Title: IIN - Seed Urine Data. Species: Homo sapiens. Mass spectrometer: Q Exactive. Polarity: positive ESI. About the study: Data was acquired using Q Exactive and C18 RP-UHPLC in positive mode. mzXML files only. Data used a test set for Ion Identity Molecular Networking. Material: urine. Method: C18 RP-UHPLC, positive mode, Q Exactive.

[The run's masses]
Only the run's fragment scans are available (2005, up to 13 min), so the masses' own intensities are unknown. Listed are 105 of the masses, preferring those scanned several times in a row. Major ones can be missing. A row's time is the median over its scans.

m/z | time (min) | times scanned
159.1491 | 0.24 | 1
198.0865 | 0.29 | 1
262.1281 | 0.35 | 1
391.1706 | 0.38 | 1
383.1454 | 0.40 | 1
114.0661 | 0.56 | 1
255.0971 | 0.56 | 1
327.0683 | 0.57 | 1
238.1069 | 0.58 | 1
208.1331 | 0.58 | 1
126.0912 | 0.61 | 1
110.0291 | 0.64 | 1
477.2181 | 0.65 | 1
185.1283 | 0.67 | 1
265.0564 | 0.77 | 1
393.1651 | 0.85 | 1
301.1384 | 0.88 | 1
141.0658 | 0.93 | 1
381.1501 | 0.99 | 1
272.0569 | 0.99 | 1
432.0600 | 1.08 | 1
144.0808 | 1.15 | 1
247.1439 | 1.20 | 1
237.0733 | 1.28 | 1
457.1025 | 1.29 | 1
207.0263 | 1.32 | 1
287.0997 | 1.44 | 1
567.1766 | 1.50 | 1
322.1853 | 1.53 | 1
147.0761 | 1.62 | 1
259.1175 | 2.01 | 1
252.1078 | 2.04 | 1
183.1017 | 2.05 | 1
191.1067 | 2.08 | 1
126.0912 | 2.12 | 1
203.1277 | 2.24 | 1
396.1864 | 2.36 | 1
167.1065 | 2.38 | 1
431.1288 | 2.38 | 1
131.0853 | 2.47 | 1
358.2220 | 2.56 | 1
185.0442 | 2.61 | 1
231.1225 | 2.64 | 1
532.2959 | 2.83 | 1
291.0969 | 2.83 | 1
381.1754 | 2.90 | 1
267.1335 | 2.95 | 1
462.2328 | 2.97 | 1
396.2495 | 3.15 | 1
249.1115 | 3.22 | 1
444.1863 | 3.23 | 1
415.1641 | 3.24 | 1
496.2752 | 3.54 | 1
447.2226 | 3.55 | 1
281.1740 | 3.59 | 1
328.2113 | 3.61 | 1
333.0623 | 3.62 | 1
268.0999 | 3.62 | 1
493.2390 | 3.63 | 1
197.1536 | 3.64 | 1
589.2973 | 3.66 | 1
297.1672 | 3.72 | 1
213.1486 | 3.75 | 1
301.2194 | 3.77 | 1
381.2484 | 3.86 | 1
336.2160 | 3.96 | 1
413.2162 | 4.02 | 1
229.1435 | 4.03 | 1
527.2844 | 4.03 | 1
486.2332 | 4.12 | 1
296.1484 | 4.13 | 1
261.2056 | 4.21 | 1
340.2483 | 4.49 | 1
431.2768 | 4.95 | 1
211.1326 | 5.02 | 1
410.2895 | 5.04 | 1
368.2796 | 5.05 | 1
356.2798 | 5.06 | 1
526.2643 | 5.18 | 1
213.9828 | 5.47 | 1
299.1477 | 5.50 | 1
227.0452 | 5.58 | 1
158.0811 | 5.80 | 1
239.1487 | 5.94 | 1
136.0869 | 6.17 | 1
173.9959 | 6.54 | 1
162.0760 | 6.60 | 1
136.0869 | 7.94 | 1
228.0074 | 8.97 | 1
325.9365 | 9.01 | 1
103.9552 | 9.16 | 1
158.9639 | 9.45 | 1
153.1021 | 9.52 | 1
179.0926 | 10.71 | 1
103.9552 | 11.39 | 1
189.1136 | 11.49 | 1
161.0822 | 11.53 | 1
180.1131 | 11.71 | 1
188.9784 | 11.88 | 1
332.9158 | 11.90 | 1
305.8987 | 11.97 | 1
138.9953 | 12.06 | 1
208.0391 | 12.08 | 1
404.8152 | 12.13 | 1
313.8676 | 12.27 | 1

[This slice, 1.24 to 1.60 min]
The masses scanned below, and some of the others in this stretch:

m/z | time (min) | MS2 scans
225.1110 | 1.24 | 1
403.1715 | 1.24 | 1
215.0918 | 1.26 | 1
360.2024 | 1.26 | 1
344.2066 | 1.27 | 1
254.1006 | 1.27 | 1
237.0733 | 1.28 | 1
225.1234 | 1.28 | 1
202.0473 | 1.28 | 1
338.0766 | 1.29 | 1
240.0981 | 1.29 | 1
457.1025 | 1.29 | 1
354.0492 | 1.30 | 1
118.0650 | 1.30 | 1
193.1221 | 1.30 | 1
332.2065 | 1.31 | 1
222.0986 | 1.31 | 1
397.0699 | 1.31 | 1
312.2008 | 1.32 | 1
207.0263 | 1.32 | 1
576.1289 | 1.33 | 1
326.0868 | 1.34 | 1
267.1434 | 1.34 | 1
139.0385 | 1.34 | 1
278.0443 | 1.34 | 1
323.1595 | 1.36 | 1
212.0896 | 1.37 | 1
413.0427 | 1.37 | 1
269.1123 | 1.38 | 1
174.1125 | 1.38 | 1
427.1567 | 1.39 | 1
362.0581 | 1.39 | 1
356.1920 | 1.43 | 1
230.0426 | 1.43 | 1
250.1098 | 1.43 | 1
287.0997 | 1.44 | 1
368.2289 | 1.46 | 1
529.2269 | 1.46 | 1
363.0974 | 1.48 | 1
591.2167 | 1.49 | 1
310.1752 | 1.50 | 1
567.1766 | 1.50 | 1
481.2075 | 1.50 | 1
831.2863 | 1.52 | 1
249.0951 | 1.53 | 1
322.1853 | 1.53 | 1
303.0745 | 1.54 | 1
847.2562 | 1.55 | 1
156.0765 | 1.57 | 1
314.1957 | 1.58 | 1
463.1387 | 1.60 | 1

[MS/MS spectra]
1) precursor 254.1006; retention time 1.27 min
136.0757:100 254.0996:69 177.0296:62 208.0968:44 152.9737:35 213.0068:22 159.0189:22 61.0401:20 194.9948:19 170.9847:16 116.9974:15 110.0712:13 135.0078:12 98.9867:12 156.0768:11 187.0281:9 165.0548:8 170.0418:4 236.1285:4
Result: Fragments with one fitting formula: 136.0757 C8H10NO+, 110.0712 C5H8N3+. Often a marker: 136.0757 (tyrosine immonium); isomers are possible.

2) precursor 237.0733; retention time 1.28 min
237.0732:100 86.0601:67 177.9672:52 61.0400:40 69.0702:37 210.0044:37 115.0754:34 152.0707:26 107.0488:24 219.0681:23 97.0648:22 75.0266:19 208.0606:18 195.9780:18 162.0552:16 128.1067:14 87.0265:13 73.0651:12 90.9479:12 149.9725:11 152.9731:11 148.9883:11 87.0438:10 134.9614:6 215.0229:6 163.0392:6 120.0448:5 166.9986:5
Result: The ion is C10H14NaO5+. This ion alone may not settle the call. Much of the strong signal is not assigned to this ion.

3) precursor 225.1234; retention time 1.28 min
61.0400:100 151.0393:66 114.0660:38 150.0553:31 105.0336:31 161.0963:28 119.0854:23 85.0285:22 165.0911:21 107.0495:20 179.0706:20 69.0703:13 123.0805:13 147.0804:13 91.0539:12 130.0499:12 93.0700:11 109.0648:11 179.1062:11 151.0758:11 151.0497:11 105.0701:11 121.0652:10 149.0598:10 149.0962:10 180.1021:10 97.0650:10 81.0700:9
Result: Ion formula probably C11H17N2O3+.
Structure candidates for C11H16N2O3 [M+H]+, most likely first: 22% Butalbital, C=CCC1(CC(C)C)C(=O)NC(=O)NC1=O; 18% Vinbarbital, CCC=C(C)C1(CC)C(=O)NC(=O)NC1=O; 4% Talbutal, C=CCC1(C(C)CC)C(=O)NC(=O)NC1=O; 4% 5-Allyl-5-butylbarbituric acid, C=CCC1(CCCC)C(=O)NC(=O)NC1=O; 52% none of these
Peak formulas, by exact mass: 69.0703 C5H9+; 81.0700 C6H9+; 85.0285 C4H5O2+; 91.0539 C7H7+; 93.0700 C7H9+; 97.0650 C6H9O+; 105.0336 C7H5O+; 105.0701 C8H9+; 107.0495 C7H7O+; 109.0648 C7H9O+; 119.0854 C9H11+; 121.0652 C8H9O+; 123.0805 C8H11O+; 130.0499 C5H8NO3+ loss of C6H9N; 147.0804 C10H11O+ loss of CH6N2O2; 149.0598 C9H9O2+ loss of C2H8N2O; 149.0962 C10H13O+ loss of CH4N2O2; 150.0553 C8H8NO2+ loss of C3H9NO; 151.0393 C8H7O3+ loss of C3H10N2; 151.0497 C7H7N2O2+ loss of C4H10O; 151.0758 C9H11O2+ loss of C2H6N2O; 165.0911 C10H13O2+ loss of CH4N2O; 179.0706 C10H11O3+ loss of CH6N2; 180.1021 C10H14NO2+ loss of CH3NO

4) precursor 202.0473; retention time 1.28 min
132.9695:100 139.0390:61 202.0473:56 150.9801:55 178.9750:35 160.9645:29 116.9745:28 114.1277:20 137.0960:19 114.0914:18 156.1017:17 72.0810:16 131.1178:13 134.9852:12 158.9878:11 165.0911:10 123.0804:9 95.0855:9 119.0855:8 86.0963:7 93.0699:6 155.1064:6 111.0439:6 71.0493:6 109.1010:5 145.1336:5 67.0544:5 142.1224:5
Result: Ion formula probably C9H9NNaO3+. This ion alone may not settle the call. Much of the strong signal is not assigned to this ion.

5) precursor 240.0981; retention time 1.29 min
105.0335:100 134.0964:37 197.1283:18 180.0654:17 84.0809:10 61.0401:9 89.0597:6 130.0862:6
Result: The ion is C10H14N3O4+. A better scan would help confirm this.
Peak formulas, by exact mass: 84.0809 C5H10N+; 89.0597 C4H9O2+; 105.0335 C7H5O+; 130.0862 C6H12NO2+; 134.0964 C9H12N+; 180.0654 C9H10NO3+ loss of CH4N2O

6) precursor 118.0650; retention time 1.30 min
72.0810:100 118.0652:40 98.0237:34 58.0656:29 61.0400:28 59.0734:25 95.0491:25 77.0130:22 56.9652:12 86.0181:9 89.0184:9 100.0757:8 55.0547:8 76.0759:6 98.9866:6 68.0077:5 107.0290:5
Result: Ion formula probably C8H8N+.

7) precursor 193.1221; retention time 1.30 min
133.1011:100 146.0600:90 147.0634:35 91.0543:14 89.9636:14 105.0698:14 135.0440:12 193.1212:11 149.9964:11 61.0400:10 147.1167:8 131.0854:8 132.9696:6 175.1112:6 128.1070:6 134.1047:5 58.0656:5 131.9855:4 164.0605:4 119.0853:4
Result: Likely formula C12H16O2 ([M+H]+, ion C12H17O2+).

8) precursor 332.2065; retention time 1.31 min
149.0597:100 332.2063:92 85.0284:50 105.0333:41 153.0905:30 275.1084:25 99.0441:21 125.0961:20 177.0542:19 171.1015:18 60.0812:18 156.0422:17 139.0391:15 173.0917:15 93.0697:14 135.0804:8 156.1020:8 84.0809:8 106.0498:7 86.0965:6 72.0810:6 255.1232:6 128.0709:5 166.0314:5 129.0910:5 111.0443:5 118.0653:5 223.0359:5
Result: Lipid: CAR 9:1;O2 (C16H29NO6, [M+H]+).
Peak formulas, by exact mass: 60.0812 C3H10N+; 72.0810 C4H10N+; 84.0809 C5H10N+; 85.0284 C4H5O2+; 86.0965 C5H12N+; 93.0697 C7H9+; 99.0441 C5H7O2+; 105.0333 C7H5O+; 106.0498 C3H8NO3+; 111.0443 C6H7O2+; 118.0653 C8H8N+; 125.0961 C8H13O+; 128.0709 C6H10NO2+; 129.0910 C7H13O2+; 135.0804 C9H11O+; 139.0391 C7H7O3+; 149.0597 C9H9O2+; 153.0905 C9H13O2+; 156.0422 C7H8O4+•; 156.1020 C8H14NO2+; 171.1015 C9H15O3+; 177.0542 C10H9O3+; 255.1232 C13H19O5+; 332.2063 C16H30NO6+ precursor

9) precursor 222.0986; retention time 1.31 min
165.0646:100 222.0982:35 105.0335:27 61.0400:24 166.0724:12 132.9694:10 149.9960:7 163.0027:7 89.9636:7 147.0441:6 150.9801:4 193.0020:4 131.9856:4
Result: [M+H]+ of C9H11N5O2; best candidate, uncertain: Isosepiapterin, CCC(=O)C1=Nc2c([nH]c(N)nc2=O)NC1. Likely class: Pteridines and derivatives.
Structure candidates, most likely first: 62% Isosepiapterin, CCC(=O)C1=Nc2c([nH]c(N)nc2=O)NC1 as [M+H]+; 8% Dihydrobiopterin, CC(O)C(O)C1=Nc2c([nH]c(N)nc2=O)NC1 as [M+H-H2O]+; 30% none of these
Peak formulas, by exact mass: 165.0646 C6H7N5O+•; 166.0724 C6H8N5O+ loss of C3H4O; 222.0982 C9H12N5O2+ precursor

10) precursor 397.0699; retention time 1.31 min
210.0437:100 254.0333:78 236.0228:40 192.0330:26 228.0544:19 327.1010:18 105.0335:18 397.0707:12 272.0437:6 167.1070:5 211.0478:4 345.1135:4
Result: Candidate ion formulas, none certain: C16H17N2O8S+, score 0.83. If right, neutral C16H16N2O8S, [M+H]+. Assuming C16H17N2O8S+: peaks explained: 254.0333 C7H12NO7S+, 236.0228 C7H10NO6S+, 210.0437 C6H12NO5S+, 192.0330 C6H10NO4S+, 105.0335 C7H5O+.

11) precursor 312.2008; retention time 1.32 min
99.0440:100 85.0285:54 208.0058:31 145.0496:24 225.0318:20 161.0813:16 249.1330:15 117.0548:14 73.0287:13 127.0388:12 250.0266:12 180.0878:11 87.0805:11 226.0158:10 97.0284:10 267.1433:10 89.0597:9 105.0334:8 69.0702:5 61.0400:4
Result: Neutral losses: C2H7N to 267.1433. Fragments with one fitting formula: 99.0440 C5H7O2+, 97.0284 C5H5O2+, 89.0597 C4H9O2+, 87.0805 C5H11O+, 85.0285 C4H5O2+, 73.0287 C3H5O2+.

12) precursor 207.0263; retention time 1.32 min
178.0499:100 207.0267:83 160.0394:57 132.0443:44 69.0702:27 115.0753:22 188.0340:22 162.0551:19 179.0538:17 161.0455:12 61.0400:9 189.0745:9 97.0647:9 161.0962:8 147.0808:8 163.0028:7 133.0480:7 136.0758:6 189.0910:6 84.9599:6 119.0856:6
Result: Ion formula probably C8H8NaO5+. This ion alone may not settle the call. Much of the strong signal is not assigned to this ion.

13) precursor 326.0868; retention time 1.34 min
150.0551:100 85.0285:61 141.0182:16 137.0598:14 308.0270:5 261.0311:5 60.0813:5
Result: Likely formula C14H15NO8 ([M+H]+, ion C14H16NO8+). Likely class: Organooxygen compounds.
Peak formulas, by exact mass: 60.0813 C3H10N+; 85.0285 C4H5O2+; 137.0598 C8H9O2+; 141.0182 C6H5O4+; 150.0551 C8H8NO2+

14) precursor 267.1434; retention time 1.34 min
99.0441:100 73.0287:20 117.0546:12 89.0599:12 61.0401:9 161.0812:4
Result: Likely formula C11H22O7 ([M+H]+, ion C11H23O7+).
Structure candidates for C11H22O7 [M+H]+, most likely first: 4% O=C(O)CCOCCOCCOCCOCCO (in silico); 3% O=C(CCO)OCCOCCOCCOCCO (in silico); 3% O=C(CCOCCO)OCCOCCOCCO (in silico); 90% none of these
Peak formulas, by exact mass: 73.0287 C3H5O2+; 89.0599 C4H9O2+; 99.0441 C5H7O2+; 117.0546 C5H9O3+; 161.0812 C7H13O4+

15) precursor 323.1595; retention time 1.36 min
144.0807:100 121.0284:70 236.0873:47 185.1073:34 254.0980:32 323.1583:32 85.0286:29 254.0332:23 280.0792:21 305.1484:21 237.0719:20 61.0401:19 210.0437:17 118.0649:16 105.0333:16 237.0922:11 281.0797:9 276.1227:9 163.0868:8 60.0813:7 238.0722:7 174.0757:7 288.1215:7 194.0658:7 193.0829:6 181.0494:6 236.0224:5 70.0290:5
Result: Likely formula C16H22N2O5 ([M+H]+, ion C16H23N2O5+).
Peak formulas, by exact mass: 60.0813 C3H10N+; 70.0290 C3H4NO+; 85.0286 C4H5O2+; 105.0333 C7H5O+; 118.0649 C8H8N+; 121.0284 C7H5O2+; 144.0807 C10H10N+; 163.0868 C9H11N2O+; 174.0757 C7H12NO4+; 181.0494 C9H9O4+; 185.1073 C12H13N2+; 276.1227 C15H18NO4+ loss of CH5NO; 323.1583 C16H23N2O5+ precursor

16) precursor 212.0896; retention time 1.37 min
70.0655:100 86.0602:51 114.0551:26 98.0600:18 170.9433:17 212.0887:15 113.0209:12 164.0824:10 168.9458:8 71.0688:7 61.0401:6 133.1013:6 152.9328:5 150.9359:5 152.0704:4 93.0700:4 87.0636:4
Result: Fragments with one fitting formula: 114.0551 C5H8NO2+, 98.0600 C5H8NO+, 86.0602 C4H8NO+, 70.0655 C4H8N+. Often a marker: 70.0655 (proline immonium); isomers are possible.

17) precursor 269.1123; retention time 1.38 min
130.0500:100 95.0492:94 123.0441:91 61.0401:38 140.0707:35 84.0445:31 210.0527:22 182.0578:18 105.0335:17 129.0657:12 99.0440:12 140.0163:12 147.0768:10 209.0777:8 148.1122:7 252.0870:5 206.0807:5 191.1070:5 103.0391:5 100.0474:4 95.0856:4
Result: Likely formula C12H16N2O5 ([M+H]+, ion C12H17N2O5+). Likely class: Carboxylic acids and derivatives.
Peak formulas, by exact mass: 84.0445 C4H6NO+; 95.0492 C6H7O+; 95.0856 C7H11+; 99.0440 C5H7O2+; 103.0391 C4H7O3+; 105.0335 C7H5O+; 123.0441 C7H7O2+; 129.0657 C5H9N2O2+; 130.0500 C5H8NO3+; 140.0707 C7H10NO2+; 147.0768 C5H11N2O3+; 148.1122 C10H14N+; 182.0578 C9H10O4+•; 206.0807 C11H12NO3+ loss of CH5NO2; 210.0527 C10H10O5+•; 252.0870 C12H14NO5+ loss of NH3

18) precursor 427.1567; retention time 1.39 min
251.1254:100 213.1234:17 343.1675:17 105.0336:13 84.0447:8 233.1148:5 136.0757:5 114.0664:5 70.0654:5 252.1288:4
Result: Neutral losses: C6H8O6 to 251.1254. Fragments with one fitting formula: 84.0447 C4H6NO+.

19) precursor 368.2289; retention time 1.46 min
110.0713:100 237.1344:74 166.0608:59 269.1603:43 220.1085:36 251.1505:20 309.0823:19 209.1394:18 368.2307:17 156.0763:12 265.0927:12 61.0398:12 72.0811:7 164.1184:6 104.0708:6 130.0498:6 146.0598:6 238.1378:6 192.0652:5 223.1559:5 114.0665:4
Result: Tentatively CC(C)CC(NC(=O)C(Cc1cnc[nH]1)NC(=O)C(N)C(C)C)C(=O)O or a related isomer (C17H29N5O4, [M+H]+).
Peak formulas, by exact mass: 72.0811 C4H10N+; 104.0708 C4H10NO2+; 110.0713 C5H8N3+; 114.0665 C4H8N3O+; 130.0498 C5H8NO3+; 146.0598 C9H8NO+; 156.0763 C6H10N3O2+; 164.1184 C9H14N3+; 166.0608 C7H8N3O2+; 192.0652 C10H10NO3+; 209.1394 C10H17N4O+; 220.1085 C11H14N3O2+; 223.1559 C11H19N4O+; 237.1344 C11H17N4O2+; 251.1505 C12H19N4O2+; 269.1603 C12H21N4O3+ loss of C5H9NO; 368.2307 C17H30N5O4+ precursor

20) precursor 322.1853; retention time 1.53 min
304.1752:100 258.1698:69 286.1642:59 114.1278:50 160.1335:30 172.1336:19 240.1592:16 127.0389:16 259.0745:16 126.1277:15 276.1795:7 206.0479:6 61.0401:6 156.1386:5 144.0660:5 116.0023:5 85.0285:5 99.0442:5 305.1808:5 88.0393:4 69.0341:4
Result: Likely formula C14H27NO7 ([M+H]+, ion C14H28NO7+). Likely class: Carboxylic acids and derivatives.
Structure candidates for C14H27NO7 [M+H]+, most likely first: 14% CCCCCCC(NCC1(O)OCC(O)C(O)C1O)C(=O)O (in silico); 5% CCCCCCC(NCC(=O)C(O)C(O)C(O)CO)C(=O)O (in silico); 81% none of these
Peak formulas, by exact mass: 69.0341 C4H5O+; 85.0285 C4H5O2+; 88.0393 C3H6NO2+; 99.0442 C5H7O2+; 114.1278 C7H16N+; 126.1277 C8H16N+; 127.0389 C6H7O3+; 144.0660 C6H10NO3+; 156.1386 C9H18NO+; 160.1335 C8H18NO2+; 172.1336 C9H18NO2+; 240.1592 C13H22NO3+; 258.1698 C13H24NO4+ loss of CH2O2 + H2O; 286.1642 C14H24NO5+ loss of 2 H2O; 304.1752 C14H26NO6+ loss of H2O

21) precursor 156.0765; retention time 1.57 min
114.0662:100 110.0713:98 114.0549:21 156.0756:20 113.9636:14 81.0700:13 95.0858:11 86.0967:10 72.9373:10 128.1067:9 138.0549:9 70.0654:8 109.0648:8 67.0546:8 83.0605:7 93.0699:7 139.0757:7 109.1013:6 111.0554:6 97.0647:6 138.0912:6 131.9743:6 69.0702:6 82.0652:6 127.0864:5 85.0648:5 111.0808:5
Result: Likely formula C6H9N3O2 ([M+H]+, ion C6H10N3O2+).
Structure candidates for C6H9N3O2 [M+H]+, most likely first: 48% histidine, NC(Cc1c[nH]cn1)C(=O)O; 52% none of these
Peak formulas, by exact mass: 67.0546 C5H7+ loss of CH3N3O2; 69.0702 C5H9+ loss of CHN3O2; 70.0654 C4H8N+ loss of C2H2N2O2; 82.0652 C5H8N+ loss of CH2N2O2; 83.0605 C4H7N2+ loss of C2H3NO2; 85.0648 C5H9O+ loss of CHN3O; 110.0713 C5H8N3+ loss of CH2O2; 111.0554 C5H7N2O+ loss of CH3NO; 114.0549 C5H8NO2+ loss of CH2N2; 114.0662 C4H8N3O+ loss of C2H2O; 156.0756 C6H10N3O2+ precursor

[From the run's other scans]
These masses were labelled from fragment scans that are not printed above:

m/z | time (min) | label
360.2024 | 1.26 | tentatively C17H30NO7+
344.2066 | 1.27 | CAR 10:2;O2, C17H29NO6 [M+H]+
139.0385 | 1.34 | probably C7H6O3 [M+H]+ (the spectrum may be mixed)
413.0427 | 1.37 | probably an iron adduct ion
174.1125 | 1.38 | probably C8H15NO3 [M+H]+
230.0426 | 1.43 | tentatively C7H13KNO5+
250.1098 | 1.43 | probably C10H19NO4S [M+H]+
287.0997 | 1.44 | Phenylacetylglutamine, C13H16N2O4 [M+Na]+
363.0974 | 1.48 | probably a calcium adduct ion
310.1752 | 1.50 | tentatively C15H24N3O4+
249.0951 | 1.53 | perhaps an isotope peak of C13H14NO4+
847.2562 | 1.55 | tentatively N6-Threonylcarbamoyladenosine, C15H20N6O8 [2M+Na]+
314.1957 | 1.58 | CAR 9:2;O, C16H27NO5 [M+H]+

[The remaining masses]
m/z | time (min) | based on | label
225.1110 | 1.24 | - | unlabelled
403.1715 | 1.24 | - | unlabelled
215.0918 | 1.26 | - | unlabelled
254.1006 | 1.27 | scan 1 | unlabelled
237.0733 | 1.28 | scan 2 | probably C10H14NaO5+ (the spectrum may be mixed)
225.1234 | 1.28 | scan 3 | tentatively C11H17N2O3+
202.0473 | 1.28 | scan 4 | tentatively C9H9NNaO3+ (the spectrum may be mixed)
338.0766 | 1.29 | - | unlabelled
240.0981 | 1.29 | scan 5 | probably C10H14N3O4+
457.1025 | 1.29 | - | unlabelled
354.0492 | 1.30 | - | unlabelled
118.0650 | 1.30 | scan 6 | tentatively C8H8N+
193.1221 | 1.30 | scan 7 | probably C12H16O2 [M+H]+
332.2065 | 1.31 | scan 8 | CAR 9:1;O2, C16H29NO6 [M+H]+
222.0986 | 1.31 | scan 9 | tentatively Isosepiapterin, C9H11N5O2 [M+H]+
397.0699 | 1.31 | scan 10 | unlabelled
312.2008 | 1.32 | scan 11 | unlabelled
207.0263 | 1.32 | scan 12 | tentatively C8H8NaO5+ (the spectrum may be mixed)
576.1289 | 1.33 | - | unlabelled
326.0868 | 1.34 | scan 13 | probably C14H15NO8 [M+H]+
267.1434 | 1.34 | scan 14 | probably C11H22O7 [M+H]+
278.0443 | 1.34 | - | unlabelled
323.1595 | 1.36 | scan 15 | probably C16H22N2O5 [M+H]+
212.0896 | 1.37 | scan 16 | unlabelled
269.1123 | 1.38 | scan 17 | probably C12H16N2O5 [M+H]+
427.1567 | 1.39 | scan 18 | unlabelled
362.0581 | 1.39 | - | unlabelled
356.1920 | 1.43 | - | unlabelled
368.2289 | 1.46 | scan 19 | tentatively CC(C)CC(NC(=O)C(Cc1cnc[nH]1)NC(=O)C(N)C(C)C)C(=O)O or an isomer, C17H29N5O4 [M+H]+
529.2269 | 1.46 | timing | probably [2M+H]+ of the molecule that gives 287.0997 (Phenylacetylglutamine)
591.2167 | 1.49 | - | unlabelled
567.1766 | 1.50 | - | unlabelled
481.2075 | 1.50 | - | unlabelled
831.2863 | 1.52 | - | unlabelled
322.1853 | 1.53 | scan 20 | probably C14H27NO7 [M+H]+
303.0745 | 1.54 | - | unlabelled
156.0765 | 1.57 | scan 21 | probably C6H9N3O2 [M+H]+
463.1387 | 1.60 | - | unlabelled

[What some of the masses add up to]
- At 1.44 min, 2 masses probably come from one molecule, Phenylacetylglutamine (C13H16N2O4): 287.0997 [M+Na]+ and 529.2269 [2M+H]+.